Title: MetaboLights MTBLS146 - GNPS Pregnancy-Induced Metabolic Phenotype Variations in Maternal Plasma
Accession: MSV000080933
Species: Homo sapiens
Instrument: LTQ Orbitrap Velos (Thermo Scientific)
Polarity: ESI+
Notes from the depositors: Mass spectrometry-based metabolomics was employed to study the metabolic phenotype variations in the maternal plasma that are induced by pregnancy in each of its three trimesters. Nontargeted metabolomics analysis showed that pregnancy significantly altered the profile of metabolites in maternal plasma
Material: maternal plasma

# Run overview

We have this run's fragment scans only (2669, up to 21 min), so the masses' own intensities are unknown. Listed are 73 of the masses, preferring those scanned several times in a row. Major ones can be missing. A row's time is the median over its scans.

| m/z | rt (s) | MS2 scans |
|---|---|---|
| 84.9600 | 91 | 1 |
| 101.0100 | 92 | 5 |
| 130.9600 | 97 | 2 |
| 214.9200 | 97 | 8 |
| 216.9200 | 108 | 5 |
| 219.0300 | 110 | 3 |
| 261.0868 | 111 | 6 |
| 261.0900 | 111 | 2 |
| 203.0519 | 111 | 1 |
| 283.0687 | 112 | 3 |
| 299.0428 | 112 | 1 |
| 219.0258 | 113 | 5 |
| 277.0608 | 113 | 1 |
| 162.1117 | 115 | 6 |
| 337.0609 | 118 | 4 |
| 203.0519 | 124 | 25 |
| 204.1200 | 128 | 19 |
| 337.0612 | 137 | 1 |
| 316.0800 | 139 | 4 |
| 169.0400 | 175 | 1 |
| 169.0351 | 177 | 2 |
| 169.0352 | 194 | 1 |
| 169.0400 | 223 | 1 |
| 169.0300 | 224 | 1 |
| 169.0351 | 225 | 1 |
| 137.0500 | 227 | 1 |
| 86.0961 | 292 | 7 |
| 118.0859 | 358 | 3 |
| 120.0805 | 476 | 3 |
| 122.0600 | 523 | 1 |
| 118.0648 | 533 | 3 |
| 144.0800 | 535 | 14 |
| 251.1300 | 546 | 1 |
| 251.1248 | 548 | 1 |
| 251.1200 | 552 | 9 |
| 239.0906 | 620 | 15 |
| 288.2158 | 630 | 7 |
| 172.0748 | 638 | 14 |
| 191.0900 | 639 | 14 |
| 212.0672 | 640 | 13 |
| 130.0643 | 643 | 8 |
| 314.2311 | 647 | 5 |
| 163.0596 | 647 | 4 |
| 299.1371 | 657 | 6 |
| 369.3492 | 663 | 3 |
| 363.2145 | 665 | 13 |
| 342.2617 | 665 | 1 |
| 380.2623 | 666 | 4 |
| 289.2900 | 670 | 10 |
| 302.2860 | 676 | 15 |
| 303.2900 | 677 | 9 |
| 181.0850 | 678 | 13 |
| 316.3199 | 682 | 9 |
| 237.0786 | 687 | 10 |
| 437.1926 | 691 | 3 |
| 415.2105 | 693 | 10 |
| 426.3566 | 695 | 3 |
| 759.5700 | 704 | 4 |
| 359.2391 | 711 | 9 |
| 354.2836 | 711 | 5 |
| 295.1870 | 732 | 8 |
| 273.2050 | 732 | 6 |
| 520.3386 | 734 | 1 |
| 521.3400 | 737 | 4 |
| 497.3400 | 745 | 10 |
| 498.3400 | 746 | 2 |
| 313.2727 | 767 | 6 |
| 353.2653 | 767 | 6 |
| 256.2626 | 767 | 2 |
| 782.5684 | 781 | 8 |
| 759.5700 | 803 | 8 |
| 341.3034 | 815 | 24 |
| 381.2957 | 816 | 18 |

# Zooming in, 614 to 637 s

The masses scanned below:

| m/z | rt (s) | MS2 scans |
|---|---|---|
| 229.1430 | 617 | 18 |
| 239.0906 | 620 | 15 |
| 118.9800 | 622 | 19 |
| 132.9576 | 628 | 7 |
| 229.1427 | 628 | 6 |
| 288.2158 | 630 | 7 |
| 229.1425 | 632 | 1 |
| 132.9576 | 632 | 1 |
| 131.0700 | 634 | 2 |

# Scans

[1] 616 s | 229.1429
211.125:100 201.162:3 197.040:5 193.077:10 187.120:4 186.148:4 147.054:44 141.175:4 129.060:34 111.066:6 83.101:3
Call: Ion formula probably C12H21O4+. This scan alone may not settle the call. Some main peaks are unassigned, so the spectrum may be mixed.

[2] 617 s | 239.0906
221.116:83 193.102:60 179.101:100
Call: Ion formula probably C12H15O5+. This scan alone may not settle the call. Some main peaks are unassigned, so the spectrum may be mixed.

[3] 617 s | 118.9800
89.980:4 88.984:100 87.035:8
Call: Likely inorganic or metal-containing ion. This scan alone may not settle the call. (p = 0.78)

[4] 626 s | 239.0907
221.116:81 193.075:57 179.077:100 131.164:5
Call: Ion formula probably C12H15O5+. This scan alone may not settle the call. Some main peaks are unassigned, so the spectrum may be mixed.

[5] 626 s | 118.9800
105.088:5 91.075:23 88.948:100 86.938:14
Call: Likely inorganic or metal-containing ion. This scan alone may not settle the call. (p = 0.78)

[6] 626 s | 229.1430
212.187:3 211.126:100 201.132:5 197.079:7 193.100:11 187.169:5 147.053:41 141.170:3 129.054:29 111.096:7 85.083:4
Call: Ion formula probably C12H21O4+. This scan alone may not settle the call. Some main peaks are unassigned, so the spectrum may be mixed.

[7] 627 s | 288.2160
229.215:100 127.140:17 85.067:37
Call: Composition C15H30NO4+; not identified further. This scan alone may not settle the call. (p = 0.96).
Peak formulas, by exact mass: 229.215 C14H29O2+ (CHNO2 lost)

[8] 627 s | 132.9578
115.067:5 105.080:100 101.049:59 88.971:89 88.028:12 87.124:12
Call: Likely inorganic or metal-containing ion. This scan alone may not settle the call. (p = 0.59)

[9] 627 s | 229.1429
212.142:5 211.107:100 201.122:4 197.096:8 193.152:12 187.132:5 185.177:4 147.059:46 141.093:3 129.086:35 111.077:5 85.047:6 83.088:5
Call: Ion formula probably C12H21O4+. This scan alone may not settle the call. Some main peaks are unassigned, so the spectrum may be mixed.

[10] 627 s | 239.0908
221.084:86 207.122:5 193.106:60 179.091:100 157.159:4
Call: Composition C12H15O5+; not identified further. This scan alone may not settle the call.

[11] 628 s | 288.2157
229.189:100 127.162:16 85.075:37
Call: Composition C15H30NO4+; not identified further. This scan alone may not settle the call. Some main peaks are unassigned, so the spectrum may be mixed.

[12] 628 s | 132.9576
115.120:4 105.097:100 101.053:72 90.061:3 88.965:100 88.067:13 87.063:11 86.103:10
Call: Likely inorganic or metal-containing ion. This scan alone may not settle the call. (p = 0.77)

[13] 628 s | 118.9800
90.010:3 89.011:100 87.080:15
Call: Likely inorganic or metal-containing ion. This scan alone may not settle the call. (p = 0.78)

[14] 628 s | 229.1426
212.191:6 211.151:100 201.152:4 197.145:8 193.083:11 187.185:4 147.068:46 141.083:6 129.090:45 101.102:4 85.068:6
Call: Ion formula probably C12H21O4+. This scan alone may not settle the call. Some main peaks are unassigned, so the spectrum may be mixed.

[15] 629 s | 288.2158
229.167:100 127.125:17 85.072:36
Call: Composition C15H30NO4+; not identified further. This scan alone may not settle the call. (p = 0.97)

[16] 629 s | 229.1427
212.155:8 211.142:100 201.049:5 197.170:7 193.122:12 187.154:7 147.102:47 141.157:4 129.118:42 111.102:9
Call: Ion formula probably C12H21O4+. This scan alone may not settle the call. Some main peaks are unassigned, so the spectrum may be mixed.

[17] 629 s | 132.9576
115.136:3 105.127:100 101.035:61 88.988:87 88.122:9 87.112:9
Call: Likely inorganic or metal-containing ion. This scan alone may not settle the call. (p = 0.73)

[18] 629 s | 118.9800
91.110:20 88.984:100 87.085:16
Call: Likely inorganic or metal-containing ion. This scan alone may not settle the call. (p = 0.78)

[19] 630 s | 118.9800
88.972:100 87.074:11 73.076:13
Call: Likely inorganic or metal-containing ion. This scan alone may not settle the call. (p = 0.78)

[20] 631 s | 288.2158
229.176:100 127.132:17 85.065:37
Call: Ion formula probably C15H30NO4+. This scan alone may not settle the call. Some main peaks are unassigned, so the spectrum may be mixed.

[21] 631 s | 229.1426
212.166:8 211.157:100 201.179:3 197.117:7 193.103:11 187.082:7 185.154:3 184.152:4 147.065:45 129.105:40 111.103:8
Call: Ion formula probably C12H21O4+. This scan alone may not settle the call. Some main peaks are unassigned, so the spectrum may be mixed.

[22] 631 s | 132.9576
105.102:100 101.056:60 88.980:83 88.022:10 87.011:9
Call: Likely inorganic or metal-containing ion. This scan alone may not settle the call. (p = 0.78)

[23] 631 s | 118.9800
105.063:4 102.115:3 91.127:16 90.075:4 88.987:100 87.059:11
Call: Likely inorganic or metal-containing ion. This scan alone may not settle the call. (p = 0.78)

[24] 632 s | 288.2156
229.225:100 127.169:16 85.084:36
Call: Ion formula probably C15H30NO4+. This scan alone may not settle the call. Some main peaks are unassigned, so the spectrum may be mixed.

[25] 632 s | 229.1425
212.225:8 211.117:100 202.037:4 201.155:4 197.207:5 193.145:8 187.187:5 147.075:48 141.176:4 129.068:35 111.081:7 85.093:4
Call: Ion formula probably C12H21O4+. This scan alone may not settle the call. Some main peaks are unassigned, so the spectrum may be mixed.

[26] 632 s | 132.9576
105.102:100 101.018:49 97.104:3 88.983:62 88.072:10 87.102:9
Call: Likely inorganic or metal-containing ion. This scan alone may not settle the call. (p = 0.72)

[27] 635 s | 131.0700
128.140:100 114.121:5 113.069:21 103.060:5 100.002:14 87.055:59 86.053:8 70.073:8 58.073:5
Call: Ion formula probably C6H11O3+. Some main peaks are unassigned, so the spectrum may be mixed.

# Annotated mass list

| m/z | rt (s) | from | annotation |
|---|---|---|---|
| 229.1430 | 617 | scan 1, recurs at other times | tentatively C12H21O4+ (the spectrum may be mixed) (perhaps background, or a peak's tail) |
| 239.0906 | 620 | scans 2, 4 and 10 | tentatively C12H15O5+ (the spectrum may be mixed) |
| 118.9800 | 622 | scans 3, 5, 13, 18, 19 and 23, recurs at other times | probably an inorganic or metal-containing ion (perhaps background, or a peak's tail) |
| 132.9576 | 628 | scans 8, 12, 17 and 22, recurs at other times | probably an inorganic or metal-containing ion (perhaps background, or a peak's tail) |
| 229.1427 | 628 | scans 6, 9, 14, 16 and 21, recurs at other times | tentatively C12H21O4+ (the spectrum may be mixed) (perhaps background, or a peak's tail) |
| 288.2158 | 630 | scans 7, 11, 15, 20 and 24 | probably C15H30NO4+ |
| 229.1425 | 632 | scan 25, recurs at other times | tentatively C12H21O4+ (the spectrum may be mixed) (perhaps background, or a peak's tail) |
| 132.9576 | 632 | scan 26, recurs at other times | probably an inorganic or metal-containing ion (perhaps background, or a peak's tail) |
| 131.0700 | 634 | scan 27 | tentatively C6H11O3+ (the spectrum may be mixed) |